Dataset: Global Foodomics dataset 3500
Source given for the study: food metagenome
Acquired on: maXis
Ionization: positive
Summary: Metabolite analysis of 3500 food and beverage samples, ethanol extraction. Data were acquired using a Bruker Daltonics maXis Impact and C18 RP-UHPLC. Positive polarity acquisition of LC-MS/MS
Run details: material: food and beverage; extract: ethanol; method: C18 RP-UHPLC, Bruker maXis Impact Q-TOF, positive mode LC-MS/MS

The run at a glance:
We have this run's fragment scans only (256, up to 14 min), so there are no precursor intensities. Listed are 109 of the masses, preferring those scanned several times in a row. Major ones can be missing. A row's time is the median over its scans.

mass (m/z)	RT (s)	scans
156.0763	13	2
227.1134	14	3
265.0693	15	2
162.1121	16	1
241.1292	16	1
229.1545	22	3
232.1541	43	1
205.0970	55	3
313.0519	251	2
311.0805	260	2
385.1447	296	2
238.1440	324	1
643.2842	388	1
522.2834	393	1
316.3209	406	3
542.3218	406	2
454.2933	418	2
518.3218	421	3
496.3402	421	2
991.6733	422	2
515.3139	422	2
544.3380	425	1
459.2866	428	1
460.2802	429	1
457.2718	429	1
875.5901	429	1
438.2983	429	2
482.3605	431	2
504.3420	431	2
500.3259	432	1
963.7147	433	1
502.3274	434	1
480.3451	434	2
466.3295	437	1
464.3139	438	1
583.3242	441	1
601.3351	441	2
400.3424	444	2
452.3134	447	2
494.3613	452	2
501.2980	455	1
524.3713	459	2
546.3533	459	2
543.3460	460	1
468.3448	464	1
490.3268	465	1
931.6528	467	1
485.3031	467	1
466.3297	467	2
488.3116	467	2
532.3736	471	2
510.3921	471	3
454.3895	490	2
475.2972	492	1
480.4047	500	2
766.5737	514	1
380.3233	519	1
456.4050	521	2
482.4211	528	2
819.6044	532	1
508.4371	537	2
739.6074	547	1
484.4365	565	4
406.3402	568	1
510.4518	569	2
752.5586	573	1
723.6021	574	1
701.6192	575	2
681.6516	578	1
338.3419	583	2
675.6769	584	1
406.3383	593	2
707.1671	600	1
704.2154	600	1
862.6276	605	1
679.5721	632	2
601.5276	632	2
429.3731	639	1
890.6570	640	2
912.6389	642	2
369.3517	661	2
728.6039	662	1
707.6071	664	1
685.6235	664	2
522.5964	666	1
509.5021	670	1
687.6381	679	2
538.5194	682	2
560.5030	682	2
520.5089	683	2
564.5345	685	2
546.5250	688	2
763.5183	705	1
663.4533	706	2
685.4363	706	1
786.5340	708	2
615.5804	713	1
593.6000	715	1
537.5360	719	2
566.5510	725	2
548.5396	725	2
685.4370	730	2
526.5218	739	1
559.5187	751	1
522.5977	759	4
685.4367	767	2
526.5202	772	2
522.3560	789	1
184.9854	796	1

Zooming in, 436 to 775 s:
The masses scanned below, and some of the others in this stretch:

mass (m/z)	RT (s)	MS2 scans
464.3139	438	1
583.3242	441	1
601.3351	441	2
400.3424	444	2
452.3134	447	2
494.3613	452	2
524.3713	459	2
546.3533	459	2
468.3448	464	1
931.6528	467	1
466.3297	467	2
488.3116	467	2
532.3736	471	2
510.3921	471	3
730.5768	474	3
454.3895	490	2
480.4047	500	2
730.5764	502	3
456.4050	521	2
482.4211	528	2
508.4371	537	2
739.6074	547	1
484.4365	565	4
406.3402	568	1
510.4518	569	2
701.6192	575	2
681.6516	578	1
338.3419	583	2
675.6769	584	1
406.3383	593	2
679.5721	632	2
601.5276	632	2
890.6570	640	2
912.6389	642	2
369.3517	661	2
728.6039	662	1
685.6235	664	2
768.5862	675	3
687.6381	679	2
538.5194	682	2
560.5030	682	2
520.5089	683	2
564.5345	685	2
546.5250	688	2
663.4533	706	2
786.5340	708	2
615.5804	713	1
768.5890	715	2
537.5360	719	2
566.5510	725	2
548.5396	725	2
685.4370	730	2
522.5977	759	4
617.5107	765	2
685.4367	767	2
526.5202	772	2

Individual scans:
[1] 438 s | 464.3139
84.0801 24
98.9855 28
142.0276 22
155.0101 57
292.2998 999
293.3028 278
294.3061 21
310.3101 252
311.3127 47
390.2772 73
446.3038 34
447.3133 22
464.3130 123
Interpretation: C23H47NO6P+; most likely C23H46NO6P as [M+H]+. No structure assigned. Estimated probability 0.99. Likely class: Glycerophospholipids.
Peak assignments:
- 155.0101 C3H8O5P+
- 292.2998 C20H38N+
- 310.3101 C20H40NO+
- 390.2772 C20H41NO4P+ (C3H6O2 lost)
- 464.3130 precursor
Candidates for C23H46NO6P [M+H]+, with the chance of each:
- CCCCCC=CCC=CCCCCCCCCNCCOP(=O)(O)OCC(O)CO (in silico) 0.14
- other 0.86

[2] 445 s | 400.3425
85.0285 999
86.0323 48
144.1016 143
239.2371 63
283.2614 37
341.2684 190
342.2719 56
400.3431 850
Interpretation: Ion formula C23H46NO4+; adduct and structure open. Estimated probability 1.00. Likely class: Fatty Acyls.
Peak assignments:
- 85.0285 C4H5O2+
- 144.1016 C7H14NO2+
- 239.2371 C16H31O+
- 341.2684 C20H37O4+ (C3H9N lost)
- 400.3431 precursor

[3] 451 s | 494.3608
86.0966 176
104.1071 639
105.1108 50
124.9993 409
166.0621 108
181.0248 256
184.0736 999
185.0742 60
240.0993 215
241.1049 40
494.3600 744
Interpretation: C25H53NO6P+; most likely C25H52NO6P as [M+H]+. No structure assigned. Estimated probability 0.99. Likely class: Glycerophospholipids.
Peak assignments:
- 86.0966 C5H12N+
- 104.1071 C5H14NO+
- 124.9993 C2H6O4P+
- 166.0621 C5H13NO3P+
- 181.0248 C5H10O5P+
- 184.0736 C5H15NO4P+
- 240.0993 C8H19NO5P+
- 494.3600 precursor

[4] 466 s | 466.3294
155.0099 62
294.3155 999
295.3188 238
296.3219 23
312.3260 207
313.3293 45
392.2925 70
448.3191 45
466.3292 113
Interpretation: Ion formula C23H49NO6P+; adduct and structure open. Estimated probability 1.00. Likely class: Glycerophospholipids.
Peak assignments:
- 155.0099 C3H8O5P+
- 294.3155 C20H40N+
- 312.3260 C20H42NO+
- 392.2925 C20H43NO4P+ (C3H6O2 lost)
- 448.3191 C23H47NO5P+ (H2O lost)
- 466.3292 precursor

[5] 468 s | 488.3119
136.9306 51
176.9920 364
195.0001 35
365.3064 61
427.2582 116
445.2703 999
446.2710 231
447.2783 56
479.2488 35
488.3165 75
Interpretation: Likely the lipid LPE O-18:1 (C23H48NO6P, [M+Na]+). Estimated probability 0.71.
Peak assignments:
- 176.9920 C3H7NaO5P+
- 427.2582 C21H41NaO5P+ (C2H7NO lost)
- 445.2703 C21H43NaO6P+ (C2H5N lost)

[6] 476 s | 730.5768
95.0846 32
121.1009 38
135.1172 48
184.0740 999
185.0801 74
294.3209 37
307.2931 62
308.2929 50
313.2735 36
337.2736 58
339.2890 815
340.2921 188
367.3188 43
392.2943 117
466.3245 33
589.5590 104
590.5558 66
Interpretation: Ion formula C41H81NO7P+; adduct and structure open. Estimated probability 0.99. Likely class: Glycerophospholipids.
Peak assignments:
- 135.1172 C10H15+
- 184.0740 C5H15NO4P+
- 308.2929 C20H38NO+
- 337.2736 C21H37O3+
- 339.2890 C21H39O3+
- 367.3188 C23H43O3+
- 392.2943 C27H38NO+

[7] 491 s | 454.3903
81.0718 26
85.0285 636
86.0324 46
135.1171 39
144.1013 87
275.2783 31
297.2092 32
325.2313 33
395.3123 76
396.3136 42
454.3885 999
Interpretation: [M+H]+ of CAR 20:1, C27H51NO4 (rule-based lipid annotation).
Peak assignments:
- 85.0285 C4H5O2+
- 135.1171 C10H15+
- 144.1013 C7H14NO2+
- 454.3885 precursor

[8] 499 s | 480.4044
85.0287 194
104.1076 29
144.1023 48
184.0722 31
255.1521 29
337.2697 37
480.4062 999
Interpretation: Ion formula C29H54NO4+; adduct and structure open. Estimated probability 0.98. Likely class: Fatty Acyls.
Peak assignments:
- 85.0287 C4H5O2+
- 104.1076 C5H14NO+
- 144.1023 C7H14NO2+
- 480.4062 precursor

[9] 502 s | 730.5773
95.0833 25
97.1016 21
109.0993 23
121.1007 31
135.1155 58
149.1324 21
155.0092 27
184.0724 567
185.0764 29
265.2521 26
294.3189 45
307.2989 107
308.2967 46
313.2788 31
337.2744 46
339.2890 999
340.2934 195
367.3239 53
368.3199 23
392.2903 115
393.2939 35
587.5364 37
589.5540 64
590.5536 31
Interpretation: Ion formula C41H81NO7P+; adduct and structure open. Estimated probability 0.99. Likely class: Glycerophospholipids.
Peak assignments:
- 184.0724 C5H15NO4P+
- 307.2989 C21H39O+
- 337.2744 C21H37O3+
- 339.2890 C21H39O3+
- 392.2903 C20H43NO4P+
- 589.5540 C39H73O3+

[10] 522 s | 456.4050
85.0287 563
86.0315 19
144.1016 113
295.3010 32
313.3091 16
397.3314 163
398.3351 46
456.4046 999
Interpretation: Level 3: CAR 20:0 | C27H53NO4 | [M+H]+.
Peak assignments:
- 85.0287 C4H5O2+
- 144.1016 C7H14NO2+
- 397.3314 C24H45O4+ (C3H9N lost)
- 456.4046 precursor

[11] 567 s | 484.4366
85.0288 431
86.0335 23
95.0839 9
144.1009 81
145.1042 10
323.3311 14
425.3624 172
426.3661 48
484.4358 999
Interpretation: Level 3: CAR 22:0 | C29H57NO4 | [M+H]+.
Peak assignments:
- 85.0288 C4H5O2+
- 144.1009 C7H14NO2+
- 425.3624 C26H49O4+ (C3H9N lost)
- 484.4358 precursor

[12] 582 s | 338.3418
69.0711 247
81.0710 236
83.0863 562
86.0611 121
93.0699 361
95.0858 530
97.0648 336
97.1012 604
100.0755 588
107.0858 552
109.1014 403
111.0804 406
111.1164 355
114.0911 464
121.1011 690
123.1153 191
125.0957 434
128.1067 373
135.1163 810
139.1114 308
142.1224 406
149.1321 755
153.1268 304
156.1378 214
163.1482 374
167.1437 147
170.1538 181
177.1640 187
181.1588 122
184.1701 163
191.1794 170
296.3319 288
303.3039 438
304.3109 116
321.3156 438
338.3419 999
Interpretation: [M+H]+ of FA 22:1 amide, C22H43NO; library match, given at the level the spectrum supports. Compound class: fatty acid amide.
Peak assignments:
- 83.0863 C6H11+
- 93.0699 C7H9+
- 95.0858 C7H11+
- 97.0648 C6H9O+
- 97.1012 C7H13+
- 100.0755 C5H10NO+
- 107.0858 C8H11+
- 109.1014 C8H13+
- 111.0804 C7H11O+
- 111.1164 C8H15+
- 114.0911 C6H12NO+
- 121.1011 C9H13+
- 125.0957 C8H13O+
- 128.1067 C7H14NO+
- 135.1163 C10H15+
- 139.1114 C9H15O+
- 142.1224 C8H16NO+
- 149.1321 C11H17+
- 153.1268 C10H17O+
- 156.1378 C9H18NO+
- 163.1482 C12H19+
- 167.1437 C11H19O+
- 170.1538 C10H20NO+
- 177.1640 C13H21+
- 181.1588 C12H21O+
- 184.1701 C11H22NO+
- 303.3039 C22H39+ (H2O + NH3 lost)
- 321.3156 C22H41O+ (NH3 lost)
- 338.3419 precursor

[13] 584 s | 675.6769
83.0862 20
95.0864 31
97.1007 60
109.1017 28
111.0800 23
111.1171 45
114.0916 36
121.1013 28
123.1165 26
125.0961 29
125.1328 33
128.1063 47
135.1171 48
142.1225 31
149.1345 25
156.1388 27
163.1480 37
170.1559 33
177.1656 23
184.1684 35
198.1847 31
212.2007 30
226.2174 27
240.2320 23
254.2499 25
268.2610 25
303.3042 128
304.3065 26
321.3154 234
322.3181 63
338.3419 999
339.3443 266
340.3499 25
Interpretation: Appears at about the same time as scan 12, and the two masses fit one molecule, C22H43NO, as [M+H]+ there and [2M+H]+ here. That would make the ion C44H87N2O2+.
Peak assignments:
- 97.1007 C7H13+
- 111.1171 C8H15+
- 128.1063 C7H14NO+
- 135.1171 C10H15+
- 303.3042 C22H39+
- 321.3154 C22H41O+
- 338.3419 C22H44NO+

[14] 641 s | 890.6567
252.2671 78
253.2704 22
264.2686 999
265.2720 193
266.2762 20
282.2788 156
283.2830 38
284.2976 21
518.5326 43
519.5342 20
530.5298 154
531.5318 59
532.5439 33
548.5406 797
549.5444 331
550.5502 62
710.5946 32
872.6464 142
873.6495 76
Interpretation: C48H92NO13+; most likely C48H91NO13 as [M+H]+. No structure assigned. Estimated probability 0.99. Likely class: Sphingolipids.
Peak assignments:
- 252.2671 C17H34N+
- 264.2686 C18H34N+
- 282.2788 C18H36NO+
- 530.5298 C36H68NO+
- 548.5406 C36H70NO2+
- 872.6464 C48H90NO12+ (H2O lost)

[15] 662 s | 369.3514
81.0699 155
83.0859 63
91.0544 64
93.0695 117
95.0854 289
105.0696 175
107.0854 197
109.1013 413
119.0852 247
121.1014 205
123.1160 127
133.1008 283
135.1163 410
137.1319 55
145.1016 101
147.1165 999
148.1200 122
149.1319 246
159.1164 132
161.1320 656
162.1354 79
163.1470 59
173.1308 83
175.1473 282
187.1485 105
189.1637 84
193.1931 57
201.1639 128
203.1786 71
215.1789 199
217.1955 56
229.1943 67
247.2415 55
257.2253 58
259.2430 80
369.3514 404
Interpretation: Ion formula C27H45+; adduct and structure open. Estimated probability 1.00. Likely class: Steroids and steroid derivatives.
Peak assignments:
- 81.0699 C6H9+
- 83.0859 C6H11+
- 91.0544 C7H7+
- 93.0695 C7H9+
- 95.0854 C7H11+
- 105.0696 C8H9+
- 107.0854 C8H11+
- 109.1013 C8H13+
- 119.0852 C9H11+
- 121.1014 C9H13+
- 123.1160 C9H15+
- 133.1008 C10H13+
- 135.1163 C10H15+
- 137.1319 C10H17+
- 145.1016 C11H13+
- 147.1165 C11H15+
- 149.1319 C11H17+
- 159.1164 C12H15+
- 161.1320 C12H17+
- 163.1470 C12H19+
- 175.1473 C13H19+
- 187.1485 C14H19+
- 189.1637 C14H21+
- 201.1639 C15H21+
- 203.1786 C15H23+
- 215.1789 C16H23+
- 217.1955 C16H25+
- 229.1943 C17H25+
- 247.2415 C18H31+
- 257.2253 C19H29+
- 369.3514 precursor

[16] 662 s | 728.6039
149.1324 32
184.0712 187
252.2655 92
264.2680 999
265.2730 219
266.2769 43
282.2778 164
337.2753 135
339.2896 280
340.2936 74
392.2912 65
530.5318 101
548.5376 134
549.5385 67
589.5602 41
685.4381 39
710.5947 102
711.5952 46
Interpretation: Lipid: HexCer 18:1;O2/18:0 (C42H81NO8, [M+H]+).
Peak assignments:
- 264.2680 C18H34N+
- 282.2778 C18H36NO+
- 337.2753 C24H35N+•
- 339.2896 C21H39O3+
- 548.5376 C36H70NO2+
- 549.5385 C40H69+
- 710.5947 C42H80NO7+ (H2O lost)

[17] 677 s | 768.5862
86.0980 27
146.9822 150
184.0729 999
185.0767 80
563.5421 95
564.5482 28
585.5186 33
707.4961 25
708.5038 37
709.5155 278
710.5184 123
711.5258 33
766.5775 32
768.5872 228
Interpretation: C42H84NNaO7P+ fits the precursor's mass; [M+Na]+ of C42H84NO7P. Structure not assigned.
Peak assignments:
- 146.9822 C2H5NaO4P+
- 709.5155 C39H75NaO7P+ (C3H9N lost)
- 768.5872 precursor

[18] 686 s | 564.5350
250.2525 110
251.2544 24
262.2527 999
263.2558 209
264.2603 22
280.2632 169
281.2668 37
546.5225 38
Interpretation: C36H70NO3+; most likely C36H69NO3 as [M+H]+. No structure assigned. Estimated probability 0.95. Likely class: Sphingolipids.
Peak assignments:
- 250.2525 C17H32N+
- 262.2527 C18H32N+
- 280.2632 C18H34NO+

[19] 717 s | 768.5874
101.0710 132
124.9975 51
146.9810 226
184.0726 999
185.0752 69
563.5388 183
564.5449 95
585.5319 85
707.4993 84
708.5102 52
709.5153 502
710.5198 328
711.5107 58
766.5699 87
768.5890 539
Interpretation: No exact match. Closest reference: PC 36:1 ([M+Na]+ 810.5983), shifted by -42.0106 (-C2H2O). 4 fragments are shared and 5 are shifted. That gives C42H84NO7P ([M+Na]+). The link is tentative.
Peak assignments:
- 146.9810 C2H5NaO4P+
- 709.5153 C39H75NaO7P+ (C3H9N lost)
- 768.5890 precursor

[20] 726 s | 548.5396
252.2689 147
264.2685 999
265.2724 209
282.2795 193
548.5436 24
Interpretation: ceramide; Cer 18:1;O2/18:0; C36H71NO3; [M+H-H2O]+.
Peak assignments:
- 252.2689 C17H34N+
- 264.2685 C18H34N+
- 282.2795 C18H36NO+
- 548.5436 precursor

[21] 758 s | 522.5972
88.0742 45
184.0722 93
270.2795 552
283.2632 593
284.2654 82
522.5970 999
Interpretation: Ion formula C36H76N+; adduct and structure open. A better scan would help confirm this. Some main peaks are unassigned, so the spectrum may be mixed.

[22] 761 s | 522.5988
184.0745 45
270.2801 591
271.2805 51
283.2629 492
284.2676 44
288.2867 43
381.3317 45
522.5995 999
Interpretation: Best ion formula, uncertain: C36H76N+. A better scan would help confirm this. Some main peaks are unassigned, so the spectrum may be mixed.

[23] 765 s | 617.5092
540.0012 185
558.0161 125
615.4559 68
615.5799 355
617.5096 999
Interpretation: Reads as inorganic or metal-containing ion. A better scan would help confirm this. Estimated probability 0.78.

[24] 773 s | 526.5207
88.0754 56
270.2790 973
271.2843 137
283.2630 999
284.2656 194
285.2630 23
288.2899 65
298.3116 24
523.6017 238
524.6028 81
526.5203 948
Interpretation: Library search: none. Ranked ion formulas (unconfirmed): C33H68NO3+, score 0.60. If right, neutral C33H67NO3, [M+H]+. Under C33H68NO3+: fragment formulas: 288.2899 C17H38NO2+, 283.2630 C18H35O2+, 270.2790 C17H36NO+, 88.0754 C4H10NO+.

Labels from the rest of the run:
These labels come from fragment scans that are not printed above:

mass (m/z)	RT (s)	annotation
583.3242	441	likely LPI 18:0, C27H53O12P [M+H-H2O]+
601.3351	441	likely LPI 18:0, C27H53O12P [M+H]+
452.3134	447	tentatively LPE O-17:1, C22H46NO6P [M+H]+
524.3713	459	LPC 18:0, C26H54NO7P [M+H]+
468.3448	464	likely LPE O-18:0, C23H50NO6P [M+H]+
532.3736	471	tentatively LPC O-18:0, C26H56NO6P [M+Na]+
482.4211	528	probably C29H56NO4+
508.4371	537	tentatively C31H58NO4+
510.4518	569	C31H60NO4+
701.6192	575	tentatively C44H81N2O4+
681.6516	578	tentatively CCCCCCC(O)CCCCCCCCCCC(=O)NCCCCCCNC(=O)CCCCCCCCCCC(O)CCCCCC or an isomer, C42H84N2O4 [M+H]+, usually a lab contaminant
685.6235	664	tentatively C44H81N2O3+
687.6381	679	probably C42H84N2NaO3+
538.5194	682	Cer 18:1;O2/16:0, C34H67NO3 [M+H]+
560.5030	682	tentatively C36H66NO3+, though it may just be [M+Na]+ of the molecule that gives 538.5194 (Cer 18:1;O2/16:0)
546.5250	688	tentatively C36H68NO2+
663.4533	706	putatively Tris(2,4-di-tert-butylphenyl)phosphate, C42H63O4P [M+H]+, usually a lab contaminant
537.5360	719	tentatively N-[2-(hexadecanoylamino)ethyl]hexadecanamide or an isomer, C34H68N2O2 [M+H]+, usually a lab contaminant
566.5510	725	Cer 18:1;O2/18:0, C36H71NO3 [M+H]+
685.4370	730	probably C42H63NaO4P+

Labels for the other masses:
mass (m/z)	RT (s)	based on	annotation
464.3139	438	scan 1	probably C23H46NO6P [M+H]+
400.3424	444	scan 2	C23H46NO4+
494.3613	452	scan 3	probably C25H52NO6P [M+H]+
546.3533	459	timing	probably [M+Na]+ of the molecule that gives 524.3713 (LPC 18:0)
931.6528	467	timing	probably [2M+H]+ of the molecule that gives 488.3116 (likely LPE O-18:1)
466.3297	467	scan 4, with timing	probably [M+H]+ of the molecule that gives 488.3116 (likely LPE O-18:1)
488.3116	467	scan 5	likely LPE O-18:1, C23H48NO6P [M+Na]+
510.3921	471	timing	probably [M+H]+ of the molecule that gives 532.3736 (tentatively LPC O-18:0)
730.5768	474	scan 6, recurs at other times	C41H81NO7P+ (perhaps background, or a peak's tail)
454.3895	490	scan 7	CAR 20:1, C27H51NO4 [M+H]+
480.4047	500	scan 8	C29H54NO4+
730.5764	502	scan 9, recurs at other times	C41H81NO7P+ (perhaps background, or a peak's tail)
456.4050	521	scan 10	CAR 20:0, C27H53NO4 [M+H]+
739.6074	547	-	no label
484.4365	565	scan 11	CAR 22:0, C29H57NO4 [M+H]+
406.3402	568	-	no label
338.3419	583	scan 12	putatively FA 22:1 amide, C22H43NO [M+H]+, usually a lab contaminant
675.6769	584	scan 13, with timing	probably [2M+H]+ of the molecule that gives 338.3419 (putatively FA 22:1 amide), usually a lab contaminant
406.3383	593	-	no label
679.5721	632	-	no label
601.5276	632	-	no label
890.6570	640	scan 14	probably C48H91NO13 [M+H]+
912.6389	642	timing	probably [M+Na]+ of the molecule that gives 890.6570 (C48H91NO13)
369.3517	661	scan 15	C27H45+
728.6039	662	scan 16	HexCer 18:1;O2/18:0, C42H81NO8 [M+H]+
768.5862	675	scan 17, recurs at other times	probably C42H84NO7P [M+Na]+ (perhaps background, or a peak's tail)
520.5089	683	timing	probably [M+H-H2O]+ of the molecule that gives 538.5194 (Cer 18:1;O2/16:0)
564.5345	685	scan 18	probably C36H69NO3 [M+H]+
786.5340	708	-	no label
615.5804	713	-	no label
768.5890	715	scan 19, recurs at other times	probably C42H84NO7P [M+Na]+ (perhaps background, or a peak's tail)
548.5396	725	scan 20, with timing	probably [M+H-H2O]+ of the molecule that gives 566.5510 (Cer 18:1;O2/18:0)
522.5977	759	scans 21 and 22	probably C36H76N+ (the spectrum may be mixed)
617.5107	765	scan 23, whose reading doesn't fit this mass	no label
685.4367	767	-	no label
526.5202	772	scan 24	no label

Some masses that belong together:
- At 459 s, 2 masses probably come from one molecule, LPC 18:0 (C26H54NO7P): 524.3713 [M+H]+ and 546.3533 [M+Na]+.
- At 467 s, 3 masses probably come from one molecule, likely LPE O-18:1 (C23H48NO6P): 488.3116 [M+Na]+, 466.3297 [M+H]+ and 931.6528 [2M+H]+.
- At 471 s, 2 masses probably come from one molecule, tentatively LPC O-18:0 (C26H56NO6P): 532.3736 [M+Na]+ and 510.3921 [M+H]+.
- At 583 s, 2 masses probably come from one molecule, putatively FA 22:1 amide (C22H43NO), usually a lab contaminant: 338.3419 [M+H]+ and 675.6769 [2M+H]+.
- At 640 s, 2 masses probably come from one molecule, C48H91NO13: 890.6570 [M+H]+ and 912.6389 [M+Na]+.
- At 682 s, 2 masses probably come from one molecule, Cer 18:1;O2/16:0 (C34H67NO3): 538.5194 [M+H]+ and 520.5089 [M+H-H2O]+.
- At 725 s, 2 masses probably come from one molecule, Cer 18:1;O2/18:0 (C36H71NO3): 566.5510 [M+H]+ and 548.5396 [M+H-H2O]+.